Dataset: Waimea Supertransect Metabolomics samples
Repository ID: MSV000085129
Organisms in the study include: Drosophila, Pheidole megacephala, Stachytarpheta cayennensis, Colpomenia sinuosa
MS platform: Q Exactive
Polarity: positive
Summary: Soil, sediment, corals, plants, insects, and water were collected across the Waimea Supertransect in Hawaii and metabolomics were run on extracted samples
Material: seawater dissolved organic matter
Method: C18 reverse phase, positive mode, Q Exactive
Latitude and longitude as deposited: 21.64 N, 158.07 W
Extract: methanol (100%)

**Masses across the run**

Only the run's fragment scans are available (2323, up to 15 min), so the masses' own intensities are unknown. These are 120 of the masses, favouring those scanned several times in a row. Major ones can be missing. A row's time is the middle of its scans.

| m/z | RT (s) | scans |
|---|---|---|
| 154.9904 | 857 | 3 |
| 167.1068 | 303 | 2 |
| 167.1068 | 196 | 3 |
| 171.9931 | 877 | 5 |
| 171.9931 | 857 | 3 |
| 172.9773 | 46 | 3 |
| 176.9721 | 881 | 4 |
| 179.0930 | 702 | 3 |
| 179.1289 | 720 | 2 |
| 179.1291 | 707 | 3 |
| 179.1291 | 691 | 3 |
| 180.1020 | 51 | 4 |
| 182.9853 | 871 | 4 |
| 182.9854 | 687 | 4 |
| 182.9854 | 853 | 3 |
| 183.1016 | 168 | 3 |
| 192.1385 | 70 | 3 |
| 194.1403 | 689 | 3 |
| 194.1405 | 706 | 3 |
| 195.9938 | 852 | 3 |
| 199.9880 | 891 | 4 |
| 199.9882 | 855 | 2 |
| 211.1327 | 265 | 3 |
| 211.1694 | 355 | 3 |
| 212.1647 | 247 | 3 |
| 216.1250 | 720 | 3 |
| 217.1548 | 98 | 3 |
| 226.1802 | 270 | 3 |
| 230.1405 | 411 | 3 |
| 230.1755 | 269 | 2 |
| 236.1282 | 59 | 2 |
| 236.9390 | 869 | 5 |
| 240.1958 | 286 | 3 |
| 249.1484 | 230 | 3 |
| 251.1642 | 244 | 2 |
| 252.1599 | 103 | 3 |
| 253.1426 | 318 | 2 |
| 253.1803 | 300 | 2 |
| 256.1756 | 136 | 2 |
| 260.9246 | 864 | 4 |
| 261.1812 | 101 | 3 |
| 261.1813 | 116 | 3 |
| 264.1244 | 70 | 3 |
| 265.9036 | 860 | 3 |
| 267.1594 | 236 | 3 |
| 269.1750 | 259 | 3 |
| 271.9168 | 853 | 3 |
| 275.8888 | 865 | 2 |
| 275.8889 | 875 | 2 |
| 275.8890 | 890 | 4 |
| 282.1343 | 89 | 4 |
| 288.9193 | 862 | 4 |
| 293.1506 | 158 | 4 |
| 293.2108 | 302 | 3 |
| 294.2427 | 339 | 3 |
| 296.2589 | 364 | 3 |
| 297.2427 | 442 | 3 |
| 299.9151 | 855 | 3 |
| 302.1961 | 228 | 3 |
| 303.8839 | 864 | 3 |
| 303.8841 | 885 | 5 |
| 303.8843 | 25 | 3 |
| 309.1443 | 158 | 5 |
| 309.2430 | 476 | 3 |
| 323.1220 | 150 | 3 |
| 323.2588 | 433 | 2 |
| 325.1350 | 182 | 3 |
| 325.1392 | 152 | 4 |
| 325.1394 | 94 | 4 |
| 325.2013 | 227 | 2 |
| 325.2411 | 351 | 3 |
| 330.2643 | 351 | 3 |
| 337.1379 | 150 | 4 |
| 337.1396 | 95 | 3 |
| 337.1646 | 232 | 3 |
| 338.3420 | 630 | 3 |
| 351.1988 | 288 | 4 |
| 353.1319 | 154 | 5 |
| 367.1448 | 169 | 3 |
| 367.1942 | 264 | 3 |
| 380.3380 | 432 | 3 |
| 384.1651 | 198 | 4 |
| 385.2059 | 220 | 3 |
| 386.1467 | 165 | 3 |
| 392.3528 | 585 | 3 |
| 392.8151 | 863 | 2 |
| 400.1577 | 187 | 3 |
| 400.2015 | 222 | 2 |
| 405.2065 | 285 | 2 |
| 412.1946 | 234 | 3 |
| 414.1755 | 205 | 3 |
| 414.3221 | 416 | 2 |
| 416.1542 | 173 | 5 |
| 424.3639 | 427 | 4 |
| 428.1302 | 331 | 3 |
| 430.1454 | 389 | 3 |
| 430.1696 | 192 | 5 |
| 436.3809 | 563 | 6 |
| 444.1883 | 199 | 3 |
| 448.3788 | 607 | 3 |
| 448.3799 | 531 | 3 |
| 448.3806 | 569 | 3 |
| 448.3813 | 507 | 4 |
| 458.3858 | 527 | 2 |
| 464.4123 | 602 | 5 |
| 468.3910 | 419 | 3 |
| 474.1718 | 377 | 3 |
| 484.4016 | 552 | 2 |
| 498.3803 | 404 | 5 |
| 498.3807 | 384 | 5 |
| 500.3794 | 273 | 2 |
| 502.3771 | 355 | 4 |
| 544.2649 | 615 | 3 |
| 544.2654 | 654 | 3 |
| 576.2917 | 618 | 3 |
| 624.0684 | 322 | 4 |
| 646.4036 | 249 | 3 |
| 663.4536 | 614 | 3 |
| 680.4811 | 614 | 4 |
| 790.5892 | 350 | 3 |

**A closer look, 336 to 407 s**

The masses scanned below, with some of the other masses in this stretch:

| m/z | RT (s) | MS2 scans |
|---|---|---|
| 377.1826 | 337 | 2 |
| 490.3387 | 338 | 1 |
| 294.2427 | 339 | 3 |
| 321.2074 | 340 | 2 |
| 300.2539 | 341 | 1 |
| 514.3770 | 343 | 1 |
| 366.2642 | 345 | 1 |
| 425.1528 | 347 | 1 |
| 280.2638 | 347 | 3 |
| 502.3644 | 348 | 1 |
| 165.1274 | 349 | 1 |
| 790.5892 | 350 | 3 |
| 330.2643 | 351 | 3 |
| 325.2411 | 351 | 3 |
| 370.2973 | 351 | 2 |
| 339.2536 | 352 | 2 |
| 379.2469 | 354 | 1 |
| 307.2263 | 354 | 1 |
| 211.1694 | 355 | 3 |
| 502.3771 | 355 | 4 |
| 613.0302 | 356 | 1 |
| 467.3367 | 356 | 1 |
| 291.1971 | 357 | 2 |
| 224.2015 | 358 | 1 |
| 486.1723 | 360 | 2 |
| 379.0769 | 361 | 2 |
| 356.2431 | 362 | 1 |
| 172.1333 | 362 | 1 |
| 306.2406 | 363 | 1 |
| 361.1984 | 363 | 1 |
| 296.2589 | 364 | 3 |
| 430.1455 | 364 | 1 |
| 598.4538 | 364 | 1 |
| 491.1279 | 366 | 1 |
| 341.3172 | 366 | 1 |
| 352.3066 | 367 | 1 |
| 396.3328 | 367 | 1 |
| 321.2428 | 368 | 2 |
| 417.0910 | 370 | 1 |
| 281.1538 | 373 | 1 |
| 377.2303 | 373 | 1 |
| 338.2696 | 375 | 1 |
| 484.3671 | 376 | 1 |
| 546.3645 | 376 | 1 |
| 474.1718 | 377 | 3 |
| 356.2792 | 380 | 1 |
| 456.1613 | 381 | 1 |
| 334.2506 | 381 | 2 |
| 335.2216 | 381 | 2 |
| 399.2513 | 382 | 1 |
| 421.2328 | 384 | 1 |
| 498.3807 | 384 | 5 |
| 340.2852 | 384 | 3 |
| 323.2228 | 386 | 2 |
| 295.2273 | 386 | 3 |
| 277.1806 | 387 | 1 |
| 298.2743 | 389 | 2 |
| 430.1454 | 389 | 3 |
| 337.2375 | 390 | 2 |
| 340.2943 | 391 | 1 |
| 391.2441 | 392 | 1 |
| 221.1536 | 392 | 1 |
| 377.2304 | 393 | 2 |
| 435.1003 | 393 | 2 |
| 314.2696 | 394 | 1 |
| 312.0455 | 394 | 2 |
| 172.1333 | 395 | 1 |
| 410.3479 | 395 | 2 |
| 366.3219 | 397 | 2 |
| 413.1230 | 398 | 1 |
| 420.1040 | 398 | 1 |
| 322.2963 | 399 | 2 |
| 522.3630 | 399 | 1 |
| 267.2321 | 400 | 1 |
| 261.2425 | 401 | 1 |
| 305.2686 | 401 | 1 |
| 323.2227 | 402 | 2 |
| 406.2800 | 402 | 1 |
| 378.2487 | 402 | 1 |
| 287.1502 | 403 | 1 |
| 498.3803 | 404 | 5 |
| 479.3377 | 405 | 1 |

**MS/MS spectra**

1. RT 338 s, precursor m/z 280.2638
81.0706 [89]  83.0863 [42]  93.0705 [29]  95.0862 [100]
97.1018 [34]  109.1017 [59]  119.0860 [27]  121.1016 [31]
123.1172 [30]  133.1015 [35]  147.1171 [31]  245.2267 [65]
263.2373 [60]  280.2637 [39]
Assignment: Ion formula C18H34NO+; adduct and structure open. Class: Fatty Acyls.
Fragment ions: m/z 81.0706 C6H9+ (C12H25NO lost) | m/z 83.0863 C6H11+ (C12H23NO lost) | m/z 93.0705 C7H9+ (C11H25NO lost) | m/z 95.0862 C7H11+ (C11H23NO lost) | m/z 97.1018 C7H13+ (C11H21NO lost) | m/z 109.1017 C8H13+ (C10H21NO lost) | m/z 119.0860 C9H11+ | m/z 121.1016 C9H13+ (C9H21NO lost) | m/z 123.1172 C9H15+ (C9H19NO lost) | m/z 133.1015 C10H13+ | m/z 147.1171 C11H15+ | m/z 245.2267 C18H29+ (H2O + NH3 lost) | m/z 263.2373 C18H31O+ (NH3 lost) | m/z 280.2637 C18H34NO+ (precursor)

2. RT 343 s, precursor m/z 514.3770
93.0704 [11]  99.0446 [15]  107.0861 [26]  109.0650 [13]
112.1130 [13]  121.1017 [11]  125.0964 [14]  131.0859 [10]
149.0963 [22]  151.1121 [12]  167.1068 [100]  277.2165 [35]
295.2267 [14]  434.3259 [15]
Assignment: Low-mass fragments fit 151.1121 C10H15O+, 131.0859 C10H11+, 125.0964 C8H13O+, 121.1017 C9H13+, 112.1130 C7H14N+, 109.0650 C7H9O+, 107.0861 C8H11+, 99.0446 C5H7O2+, 93.0704 C7H9+. No formula scored well. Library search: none.

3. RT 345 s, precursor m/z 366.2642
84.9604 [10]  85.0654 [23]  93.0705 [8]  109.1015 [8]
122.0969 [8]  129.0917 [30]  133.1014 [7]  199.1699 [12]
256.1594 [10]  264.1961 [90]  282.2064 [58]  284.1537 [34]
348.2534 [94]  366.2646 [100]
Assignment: C21H36NO4+; most likely C21H35NO4 as [M+H]+. No structure assigned.

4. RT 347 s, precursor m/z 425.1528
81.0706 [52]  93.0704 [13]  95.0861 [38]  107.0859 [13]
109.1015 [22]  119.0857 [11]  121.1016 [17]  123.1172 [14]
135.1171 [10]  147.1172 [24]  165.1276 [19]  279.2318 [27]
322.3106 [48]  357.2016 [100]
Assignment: Low-mass fragments fit 147.1172 C11H15+, 135.1171 C10H15+, 123.1172 C9H15+, 121.1016 C9H13+, 119.0857 C9H11+, 109.1015 C8H13+, 107.0859 C8H11+, 95.0861 C7H11+, 93.0704 C7H9+, 81.0706 C6H9+. No formula scored well. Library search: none.

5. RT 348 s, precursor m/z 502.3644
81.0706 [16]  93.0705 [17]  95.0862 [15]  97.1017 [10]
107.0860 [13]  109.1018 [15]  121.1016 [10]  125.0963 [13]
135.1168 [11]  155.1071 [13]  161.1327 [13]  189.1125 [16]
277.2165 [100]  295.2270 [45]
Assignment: Low-mass fragments fit 161.1327 C12H17+, 155.1071 C9H15O2+, 135.1168 C10H15+, 121.1016 C9H13+, 109.1018 C8H13+, 107.0860 C8H11+, 97.1017 C7H13+, 95.0862 C7H11+, 93.0705 C7H9+, 81.0706 C6H9+. Formula candidates: C29H48N3O4+ 0.49. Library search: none.

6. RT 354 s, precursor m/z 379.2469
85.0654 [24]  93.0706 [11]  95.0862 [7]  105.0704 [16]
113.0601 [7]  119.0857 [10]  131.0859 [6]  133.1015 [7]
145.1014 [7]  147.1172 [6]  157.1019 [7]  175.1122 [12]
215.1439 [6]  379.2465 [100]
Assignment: Low-mass fragments fit 157.1019 C12H13+, 147.1172 C11H15+, 145.1014 C11H13+, 133.1015 C10H13+, 131.0859 C10H11+, 119.0857 C9H11+, 113.0601 C6H9O2+, 105.0704 C8H9+, 95.0862 C7H11+, 93.0706 C7H9+, 85.0654 C5H9O+. Formula candidates: C22H35O5+ 0.27. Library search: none. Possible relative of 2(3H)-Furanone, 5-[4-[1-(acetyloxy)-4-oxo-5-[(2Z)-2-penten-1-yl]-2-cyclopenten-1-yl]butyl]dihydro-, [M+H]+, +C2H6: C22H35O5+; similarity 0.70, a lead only.

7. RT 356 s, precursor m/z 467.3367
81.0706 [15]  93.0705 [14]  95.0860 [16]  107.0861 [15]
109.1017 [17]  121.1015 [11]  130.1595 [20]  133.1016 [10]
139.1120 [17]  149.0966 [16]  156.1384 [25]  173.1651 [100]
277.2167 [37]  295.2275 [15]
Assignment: Low-mass fragments fit 149.0966 C10H13O+, 133.1016 C10H13+, 130.1595 C8H20N+, 121.1015 C9H13+, 109.1017 C8H13+, 107.0861 C8H11+, 95.0860 C7H11+, 93.0705 C7H9+, 81.0706 C6H9+. No formula scored well. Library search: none.

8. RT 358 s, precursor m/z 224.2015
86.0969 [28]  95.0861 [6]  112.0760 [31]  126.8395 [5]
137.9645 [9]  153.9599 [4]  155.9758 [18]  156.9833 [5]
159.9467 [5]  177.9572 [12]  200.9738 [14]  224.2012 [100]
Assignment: Tentative composition C14H26NO+.

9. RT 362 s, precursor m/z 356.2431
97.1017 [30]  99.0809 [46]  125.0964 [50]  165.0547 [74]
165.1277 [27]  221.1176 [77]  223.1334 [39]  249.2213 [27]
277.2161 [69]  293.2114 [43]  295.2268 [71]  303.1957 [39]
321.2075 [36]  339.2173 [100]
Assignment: C19H34NO5+; most likely C19H30O5 as [M+NH4]+. No structure assigned.
Fragment ions: m/z 97.1017 C7H13+ | m/z 99.0809 C6H11O+ | m/z 125.0964 C8H13O+ | m/z 165.0547 C9H9O3+ | m/z 165.1277 C11H17O+ (C8H17NO4 lost) | m/z 223.1334 C13H19O3+ (C6H15NO2 lost) | m/z 293.2114 C18H29O3+ (CH5NO2 lost) | m/z 303.1957 C19H27O3+ (2 H2O + NH3 lost) | m/z 321.2075 C19H29O4+ (H2O + NH3 lost) | m/z 339.2173 C19H31O5+ (NH3 lost)

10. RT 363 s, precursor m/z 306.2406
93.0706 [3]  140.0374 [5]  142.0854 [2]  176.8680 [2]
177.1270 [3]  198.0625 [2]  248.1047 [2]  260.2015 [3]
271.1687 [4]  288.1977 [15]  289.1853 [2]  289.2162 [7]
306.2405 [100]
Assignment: Ion formula C17H33NNaO2+; adduct and structure open. Another ion of the same compound would help confirm this.

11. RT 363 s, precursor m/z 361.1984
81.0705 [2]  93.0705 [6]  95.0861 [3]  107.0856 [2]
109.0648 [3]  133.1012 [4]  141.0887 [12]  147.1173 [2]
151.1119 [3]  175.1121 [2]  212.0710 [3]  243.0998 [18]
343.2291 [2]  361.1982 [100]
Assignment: Comes out with scan 9, and the two masses fit one molecule, C19H30O5, as [M+NH4]+ there and [M+Na]+ here. From this scan alone: Low-mass fragments fit 147.1173 C11H15+, 133.1012 C10H13+, 107.0856 C8H11+, 95.0861 C7H11+, 93.0705 C7H9+, 81.0705 C6H9+. No formula scored well. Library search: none.

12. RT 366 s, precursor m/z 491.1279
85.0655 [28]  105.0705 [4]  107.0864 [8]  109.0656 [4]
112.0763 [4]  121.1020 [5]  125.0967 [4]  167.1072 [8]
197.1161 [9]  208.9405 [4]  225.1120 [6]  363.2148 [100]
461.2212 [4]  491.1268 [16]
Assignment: Low-mass fragments fit 107.0864 C8H11+, 85.0655 C5H9O+. No formula scored well. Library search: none.

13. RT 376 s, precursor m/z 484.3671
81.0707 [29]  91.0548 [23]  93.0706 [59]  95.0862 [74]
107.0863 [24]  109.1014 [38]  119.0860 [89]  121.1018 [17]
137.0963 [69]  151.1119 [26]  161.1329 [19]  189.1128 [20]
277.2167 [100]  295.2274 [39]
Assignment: Low-mass fragments fit 161.1329 C12H17+, 121.1018 C9H13+, 119.0860 C9H11+, 109.1014 C8H13+, 107.0863 C8H11+, 95.0862 C7H11+, 93.0706 C7H9+, 91.0548 C7H7+, 81.0707 C6H9+. No formula scored well. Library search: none.

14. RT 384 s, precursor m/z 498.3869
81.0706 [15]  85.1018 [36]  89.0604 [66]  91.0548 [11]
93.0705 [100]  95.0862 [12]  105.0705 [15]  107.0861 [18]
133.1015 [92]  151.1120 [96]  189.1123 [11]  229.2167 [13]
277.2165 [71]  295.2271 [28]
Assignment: Low-mass fragments fit 133.1015 C10H13+, 107.0861 C8H11+, 105.0705 C8H9+, 95.0862 C7H11+, 93.0705 C7H9+, 91.0548 C7H7+, 89.0604 C4H9O2+, 85.1018 C6H13+, 81.0706 C6H9+. No formula scored well. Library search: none.

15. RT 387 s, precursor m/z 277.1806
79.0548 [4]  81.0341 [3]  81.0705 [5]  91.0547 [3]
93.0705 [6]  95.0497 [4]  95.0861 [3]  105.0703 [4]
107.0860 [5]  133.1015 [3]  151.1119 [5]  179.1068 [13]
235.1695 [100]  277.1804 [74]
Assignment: Ion formula C17H25O3+; adduct and structure open.
Fragment ions: m/z 81.0705 C6H9+ (C11H16O3 lost) | m/z 93.0705 C7H9+ (C10H16O3 lost) | m/z 107.0860 C8H11+ (C9H14O3 lost) | m/z 151.1119 C10H15O+ (C7H10O2 lost) | m/z 179.1068 C11H15O2+ (C6H10O lost) | m/z 235.1695 C15H23O2+ (C2H2O lost) | m/z 277.1804 C17H25O3+ (precursor)

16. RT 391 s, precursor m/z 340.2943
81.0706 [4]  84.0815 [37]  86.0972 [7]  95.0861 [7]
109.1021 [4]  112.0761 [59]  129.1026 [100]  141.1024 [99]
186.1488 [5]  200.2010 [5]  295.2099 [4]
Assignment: Low-mass fragments fit 129.1026 C6H13N2O+, 112.0761 C6H10NO+, 95.0861 C7H11+, 86.0972 C5H12N+, 84.0815 C5H10N+. No formula scored well. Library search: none.

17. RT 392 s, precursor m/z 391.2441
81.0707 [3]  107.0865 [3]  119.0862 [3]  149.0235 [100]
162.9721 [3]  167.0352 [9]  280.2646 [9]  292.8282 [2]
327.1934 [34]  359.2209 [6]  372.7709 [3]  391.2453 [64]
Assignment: Tentative composition C21H36NaO5+.
Fragment ions: m/z 149.0235 C8H5O3+ | m/z 167.0352 C8H7O4+ | m/z 359.2209 C20H32NaO4+ (CH4O lost) | m/z 391.2453 C21H36NaO5+ (precursor)

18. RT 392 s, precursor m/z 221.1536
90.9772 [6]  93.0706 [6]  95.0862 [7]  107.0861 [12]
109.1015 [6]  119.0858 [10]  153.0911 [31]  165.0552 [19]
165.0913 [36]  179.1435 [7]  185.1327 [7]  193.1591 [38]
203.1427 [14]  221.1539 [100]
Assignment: Ion formula C14H21O2+; adduct and structure open.
Fragment ions: m/z 93.0706 C7H9+ (C7H12O2 lost) | m/z 95.0862 C7H11+ (C7H10O2 lost) | m/z 107.0861 C8H11+ (C6H10O2 lost) | m/z 109.1015 C8H13+ (C6H8O2 lost) | m/z 119.0858 C9H11+ (C5H10O2 lost) | m/z 153.0911 C9H13O2+ (C5H8 lost) | m/z 165.0913 C10H13O2+ (C4H8 lost) | m/z 179.1435 C12H19O+ (C2H2O lost) | m/z 185.1327 C14H17+ (2 H2O lost) | m/z 193.1591 C13H21O+ (CO lost) | m/z 221.1539 C14H21O2+ (precursor)

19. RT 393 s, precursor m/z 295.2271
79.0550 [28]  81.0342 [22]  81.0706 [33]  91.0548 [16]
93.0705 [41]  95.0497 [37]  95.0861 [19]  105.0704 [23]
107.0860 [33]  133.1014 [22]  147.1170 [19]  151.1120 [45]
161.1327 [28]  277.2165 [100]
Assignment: Ion formula C18H31O3+; adduct and structure open.
Fragment ions: m/z 79.0550 C6H7+ | m/z 81.0342 C5H5O+ | m/z 81.0706 C6H9+ | m/z 91.0548 C7H7+ | m/z 93.0705 C7H9+ | m/z 95.0497 C6H7O+ | m/z 95.0861 C7H11+ | m/z 105.0704 C8H9+ (C10H22O3 lost) | m/z 107.0860 C8H11+ (C10H20O3 lost) | m/z 133.1014 C10H13+ (C8H18O3 lost) | m/z 147.1170 C11H15+ (C7H16O3 lost) | m/z 151.1120 C10H15O+ (C8H16O2 lost) | m/z 161.1327 C12H17+ (C6H14O3 lost) | m/z 277.2165 C18H29O2+ (H2O lost)

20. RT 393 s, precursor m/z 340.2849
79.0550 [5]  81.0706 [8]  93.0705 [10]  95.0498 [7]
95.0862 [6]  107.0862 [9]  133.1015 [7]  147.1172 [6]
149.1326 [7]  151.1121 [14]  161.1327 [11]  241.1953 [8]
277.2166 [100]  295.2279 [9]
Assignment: C20H38NO3+; most likely C20H34O3 as [M+NH4]+. No structure assigned.
Fragment ions: m/z 79.0550 C6H7+ | m/z 81.0706 C6H9+ | m/z 93.0705 C7H9+ | m/z 95.0498 C6H7O+ | m/z 95.0862 C7H11+ | m/z 107.0862 C8H11+ | m/z 133.1015 C10H13+ | m/z 147.1172 C11H15+ | m/z 149.1326 C11H17+ (C9H21NO3 lost) | m/z 151.1121 C10H15O+ (C10H23NO2 lost) | m/z 161.1327 C12H17+ | m/z 241.1953 C18H25+ | m/z 277.2166 C18H29O2+ | m/z 295.2279 C18H31O3+ (C2H7N lost)

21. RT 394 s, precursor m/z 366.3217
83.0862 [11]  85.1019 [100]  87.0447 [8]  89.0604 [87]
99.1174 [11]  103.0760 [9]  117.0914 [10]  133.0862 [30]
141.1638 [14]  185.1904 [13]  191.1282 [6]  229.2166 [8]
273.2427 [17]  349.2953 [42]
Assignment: C19H44NO5+; most likely C19H40O5 as [M+NH4]+. No structure assigned.
Fragment ions: m/z 83.0862 C6H11+ | m/z 85.1019 C6H13+ | m/z 87.0447 C4H7O2+ | m/z 99.1174 C7H15+ | m/z 103.0760 C5H11O2+ | m/z 117.0914 C6H13O2+ | m/z 141.1638 C10H21+ | m/z 185.1904 C12H25O+ | m/z 191.1282 C9H19O4+ | m/z 273.2427 C16H33O3+ | m/z 349.2953 C19H41O5+ (NH3 lost)

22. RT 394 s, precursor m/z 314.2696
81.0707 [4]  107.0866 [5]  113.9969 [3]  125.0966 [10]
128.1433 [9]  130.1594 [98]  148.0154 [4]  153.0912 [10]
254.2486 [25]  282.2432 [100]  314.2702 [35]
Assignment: C18H36NO3+; most likely C18H35NO3 as [M+H]+. No structure assigned. Class: Fatty Acyls.
Fragment ions: m/z 81.0707 C6H9+ | m/z 107.0866 C8H11+ | m/z 125.0966 C8H13O+ (C10H23NO2 lost) | m/z 128.1433 C8H18N+ (C10H18O3 lost) | m/z 130.1594 C8H20N+ (C10H16O3 lost) | m/z 153.0912 C9H13O2+ | m/z 254.2486 C16H32NO+ (C2H4O2 lost) | m/z 282.2432 C17H32NO2+ (CH4O lost) | m/z 314.2702 C18H36NO3+ (precursor)

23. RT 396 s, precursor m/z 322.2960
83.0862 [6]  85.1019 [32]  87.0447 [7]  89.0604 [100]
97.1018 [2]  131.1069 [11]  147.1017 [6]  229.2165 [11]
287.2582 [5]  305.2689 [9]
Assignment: C17H40NO4+; most likely C17H36O4 as [M+NH4]+. No structure assigned. Class: Organooxygen compounds.
Ranked candidates for C17H36O4 [M+NH4]+: CCCCCCCCCCOCCOCCOCC(C)O (in silico) (16%) | something else (84%)
Fragment ions: m/z 83.0862 C6H11+ | m/z 85.1019 C6H13+ | m/z 87.0447 C4H7O2+ | m/z 131.1069 C7H15O2+ | m/z 147.1017 C7H15O3+ | m/z 229.2165 C14H29O2+ | m/z 287.2582 C17H35O3+ (H2O + NH3 lost) | m/z 305.2689 C17H37O4+ (NH3 lost)

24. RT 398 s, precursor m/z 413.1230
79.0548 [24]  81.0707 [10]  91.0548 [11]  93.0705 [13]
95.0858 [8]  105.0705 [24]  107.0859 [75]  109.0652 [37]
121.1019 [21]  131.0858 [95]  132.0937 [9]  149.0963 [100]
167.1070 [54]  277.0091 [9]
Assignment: The ion is best explained as C22H21O8+.
Fragment ions: m/z 79.0548 C6H7+ | m/z 81.0707 C6H9+ | m/z 91.0548 C7H7+ | m/z 93.0705 C7H9+ | m/z 95.0858 C7H11+ | m/z 105.0705 C8H9+ | m/z 107.0859 C8H11+ | m/z 109.0652 C7H9O+ | m/z 121.1019 C9H13+ | m/z 131.0858 C10H11+ | m/z 149.0963 C10H13O+ | m/z 167.1070 C10H15O2+

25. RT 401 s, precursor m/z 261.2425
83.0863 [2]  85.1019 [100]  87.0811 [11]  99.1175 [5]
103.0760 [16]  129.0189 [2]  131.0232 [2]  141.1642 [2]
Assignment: C15H33O3+; most likely C15H32O3 as [M+H]+. No structure assigned.
Ranked candidates for C15H32O3 [M+H]+: CCCCCCCCCCOCCOCC(C)O (in silico) (12%) | something else (88%)
Fragment ions: m/z 85.1019 C6H13+ (C9H20O3 lost) | m/z 87.0811 C5H11O+ (C10H22O2 lost) | m/z 99.1175 C7H15+ (C8H18O3 lost) | m/z 103.0760 C5H11O2+ (C10H22O lost)

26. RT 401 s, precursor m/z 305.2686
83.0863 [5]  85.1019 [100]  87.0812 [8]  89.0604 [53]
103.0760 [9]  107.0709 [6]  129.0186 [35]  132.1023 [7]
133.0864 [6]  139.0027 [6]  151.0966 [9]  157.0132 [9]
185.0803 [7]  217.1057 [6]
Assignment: Elutes with scan 23, and the two masses fit one molecule, C17H36O4, as [M+NH4]+ there and [M+H]+ here. That would make the ion C17H37O4+.
Ranked candidates for C17H36O4 [M+H]+: 2-[2-(2-undecoxyethoxy)ethoxy]ethanol, CCCCCCCCCCCOCCOCCOCCO (38%) | 2-[2-[2-(8-methyldecoxy)ethoxy]ethoxy]ethanol, CCC(C)CCCCCCCOCCOCCOCCO (8%) | 2-[2-[2-(9-methyldecoxy)ethoxy]ethoxy]ethanol, CC(C)CCCCCCCCOCCOCCOCCO (6%) | something else (48%)
Fragment ions: m/z 83.0863 C6H11+ | m/z 85.1019 C6H13+ | m/z 87.0812 C5H11O+ | m/z 103.0760 C5H11O2+ | m/z 107.0709 C4H11O3+ (C13H26O lost) | m/z 151.0966 C6H15O4+ (C11H22 lost)

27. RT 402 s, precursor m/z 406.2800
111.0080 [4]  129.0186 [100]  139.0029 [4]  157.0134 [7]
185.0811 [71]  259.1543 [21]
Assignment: C20H40NO7+; most likely C20H36O7 as [M+NH4]+. No structure assigned. Class: Carboxylic acids and derivatives.
Ranked candidates for C20H36O7 [M+NH4]+: CCCCCCOC(=O)C(O)(CC(=O)OCCCC)CC(=O)OCCCC (28%) | CCCCCCOC(=O)CC(O)(CC(=O)OCCCC)C(=O)OCCCC (in silico) (15%) | tributyl 2-ethoxypropane-1,2,3-tricarboxylate, CCCCOC(=O)CC(CC(=O)OCCCC)(OCC)C(=O)OCCCC (4%) | something else (53%)
Fragment ions: m/z 111.0080 C5H3O3+ | m/z 129.0186 C5H5O4+ | m/z 157.0134 C6H5O5+ | m/z 185.0811 C9H13O4+ | m/z 259.1543 C13H23O5+ (C7H17NO2 lost)

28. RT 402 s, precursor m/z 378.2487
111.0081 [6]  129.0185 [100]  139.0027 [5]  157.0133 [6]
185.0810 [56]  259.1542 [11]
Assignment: Tributyl citrate, C18H32O7, [M+NH4]+, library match (level 2). SMILES CCCCOC(=O)CC(O)(CC(=O)OCCCC)C(=O)OCCCC.
Fragment ions: m/z 111.0081 C5H3O3+ | m/z 129.0185 C5H5O4+ | m/z 157.0133 C6H5O5+ | m/z 185.0810 C9H13O4+ | m/z 259.1542 C13H23O5+ (C5H13NO2 lost)

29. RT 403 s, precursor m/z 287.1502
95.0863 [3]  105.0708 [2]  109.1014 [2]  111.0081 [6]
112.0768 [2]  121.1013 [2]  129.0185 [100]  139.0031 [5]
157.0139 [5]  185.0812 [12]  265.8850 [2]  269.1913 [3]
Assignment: Tentative composition C14H23O6+.
Fragment ions: m/z 111.0081 C5H3O3+ (C9H20O3 lost) | m/z 129.0185 C5H5O4+ (C9H18O2 lost) | m/z 157.0139 C6H5O5+ (C8H18O lost) | m/z 185.0812 C9H13O4+ (C5H10O2 lost)

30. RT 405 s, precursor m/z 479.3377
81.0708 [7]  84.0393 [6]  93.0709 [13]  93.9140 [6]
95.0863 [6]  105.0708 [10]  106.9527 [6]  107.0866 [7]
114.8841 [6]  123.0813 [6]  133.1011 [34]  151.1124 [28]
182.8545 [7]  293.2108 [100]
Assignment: Tentative composition C28H47O6+.

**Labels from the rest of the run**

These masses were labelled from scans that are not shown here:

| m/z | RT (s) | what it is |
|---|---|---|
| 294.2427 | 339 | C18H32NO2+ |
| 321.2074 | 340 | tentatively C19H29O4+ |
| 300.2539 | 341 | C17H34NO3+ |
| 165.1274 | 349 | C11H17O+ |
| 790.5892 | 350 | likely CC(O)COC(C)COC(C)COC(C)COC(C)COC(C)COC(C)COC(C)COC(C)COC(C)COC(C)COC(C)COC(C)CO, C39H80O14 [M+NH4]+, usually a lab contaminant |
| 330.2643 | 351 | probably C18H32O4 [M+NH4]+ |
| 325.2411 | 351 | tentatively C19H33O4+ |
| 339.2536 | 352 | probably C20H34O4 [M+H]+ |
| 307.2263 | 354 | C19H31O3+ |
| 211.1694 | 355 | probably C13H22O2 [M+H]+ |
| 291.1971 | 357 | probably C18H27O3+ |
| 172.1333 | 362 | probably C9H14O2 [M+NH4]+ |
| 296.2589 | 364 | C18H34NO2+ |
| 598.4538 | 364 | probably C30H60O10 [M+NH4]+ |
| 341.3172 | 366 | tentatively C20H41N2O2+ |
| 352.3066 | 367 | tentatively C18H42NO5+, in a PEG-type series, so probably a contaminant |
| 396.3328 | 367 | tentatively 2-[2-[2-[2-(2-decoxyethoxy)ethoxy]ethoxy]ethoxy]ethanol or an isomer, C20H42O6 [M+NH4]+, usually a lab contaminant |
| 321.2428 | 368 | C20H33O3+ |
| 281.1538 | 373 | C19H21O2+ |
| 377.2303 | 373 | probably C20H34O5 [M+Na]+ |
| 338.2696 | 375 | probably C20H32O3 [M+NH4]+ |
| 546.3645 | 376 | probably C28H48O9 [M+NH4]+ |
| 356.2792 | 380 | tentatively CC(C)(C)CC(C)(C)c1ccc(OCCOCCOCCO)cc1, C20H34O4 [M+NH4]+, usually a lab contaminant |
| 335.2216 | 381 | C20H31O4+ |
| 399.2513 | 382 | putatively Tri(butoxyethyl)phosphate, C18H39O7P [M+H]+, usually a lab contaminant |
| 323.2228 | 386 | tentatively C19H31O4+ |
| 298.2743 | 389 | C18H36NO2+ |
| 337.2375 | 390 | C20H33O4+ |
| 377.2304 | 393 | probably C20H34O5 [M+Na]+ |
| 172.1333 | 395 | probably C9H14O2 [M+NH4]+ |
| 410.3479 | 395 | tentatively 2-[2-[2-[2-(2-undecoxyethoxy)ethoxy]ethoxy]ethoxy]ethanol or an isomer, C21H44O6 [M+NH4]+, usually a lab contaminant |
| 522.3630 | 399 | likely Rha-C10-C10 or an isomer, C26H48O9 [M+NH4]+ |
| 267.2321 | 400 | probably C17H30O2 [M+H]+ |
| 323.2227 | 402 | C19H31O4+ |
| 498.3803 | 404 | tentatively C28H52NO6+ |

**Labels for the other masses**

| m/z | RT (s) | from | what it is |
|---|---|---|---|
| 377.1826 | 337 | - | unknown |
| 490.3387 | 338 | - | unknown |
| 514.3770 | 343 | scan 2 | unknown |
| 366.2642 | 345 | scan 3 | probably C21H35NO4 [M+H]+ |
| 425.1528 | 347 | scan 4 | unknown |
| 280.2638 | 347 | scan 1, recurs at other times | C18H34NO+ (perhaps background, or a peak's tail) |
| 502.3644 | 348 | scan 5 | unknown |
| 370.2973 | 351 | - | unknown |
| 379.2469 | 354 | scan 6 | unknown |
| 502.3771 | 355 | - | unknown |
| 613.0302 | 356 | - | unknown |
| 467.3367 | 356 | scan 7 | unknown |
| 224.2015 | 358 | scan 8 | tentatively C14H26NO+ |
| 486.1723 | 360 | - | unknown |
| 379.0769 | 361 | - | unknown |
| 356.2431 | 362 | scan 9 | probably C19H30O5 [M+NH4]+ |
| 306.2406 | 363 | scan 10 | probably C17H33NNaO2+ |
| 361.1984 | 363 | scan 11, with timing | probably [M+Na]+ of the molecule that gives 356.2431 (C19H30O5) |
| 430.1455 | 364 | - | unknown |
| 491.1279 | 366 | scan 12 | unknown |
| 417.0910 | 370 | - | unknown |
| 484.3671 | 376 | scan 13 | unknown |
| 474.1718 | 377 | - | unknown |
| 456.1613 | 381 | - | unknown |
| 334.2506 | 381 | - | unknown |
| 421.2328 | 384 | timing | probably [M+Na]+ of the molecule that gives 399.2513 (putatively Tri(butoxyethyl)phosphate), usually a lab contaminant |
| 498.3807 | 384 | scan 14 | unknown |
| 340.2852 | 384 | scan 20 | probably C20H34O3 [M+NH4]+ |
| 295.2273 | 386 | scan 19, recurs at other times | C18H31O3+ (perhaps background, or a peak's tail) |
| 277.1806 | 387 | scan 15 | C17H25O3+ |
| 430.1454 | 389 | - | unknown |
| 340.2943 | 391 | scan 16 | unknown |
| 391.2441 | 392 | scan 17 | tentatively C21H36NaO5+ |
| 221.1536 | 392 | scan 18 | C14H21O2+ |
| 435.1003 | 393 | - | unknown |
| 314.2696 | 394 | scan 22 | probably C18H35NO3 [M+H]+ |
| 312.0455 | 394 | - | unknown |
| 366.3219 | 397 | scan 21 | probably C19H40O5 [M+NH4]+ |
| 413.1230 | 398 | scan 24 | C22H21O8+ |
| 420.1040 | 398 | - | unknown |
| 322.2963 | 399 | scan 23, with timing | probably [M+NH4]+ of the molecule that gives 305.2686 (C17H36O4) |
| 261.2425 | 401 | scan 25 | probably C15H32O3 [M+H]+ |
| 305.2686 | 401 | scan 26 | probably C17H36O4 [M+H]+ |
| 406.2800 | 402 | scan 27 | probably C20H36O7 [M+NH4]+ |
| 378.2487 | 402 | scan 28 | putatively Tributyl citrate, C18H32O7 [M+NH4]+, usually a lab contaminant |
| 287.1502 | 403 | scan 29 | tentatively C14H23O6+ |
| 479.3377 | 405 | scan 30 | tentatively C28H47O6+ |

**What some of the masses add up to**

- At 362 s, 2 masses probably come from one molecule, C19H30O5: 356.2431 [M+NH4]+ and 361.1984 [M+Na]+.
- At 382 s, 2 masses probably come from one molecule, putatively Tri(butoxyethyl)phosphate (C18H39O7P), usually a lab contaminant: 399.2513 [M+H]+ and 421.2328 [M+Na]+.
- At 401 s, 2 masses probably come from one molecule, C17H36O4: 305.2686 [M+H]+ and 322.2963 [M+NH4]+.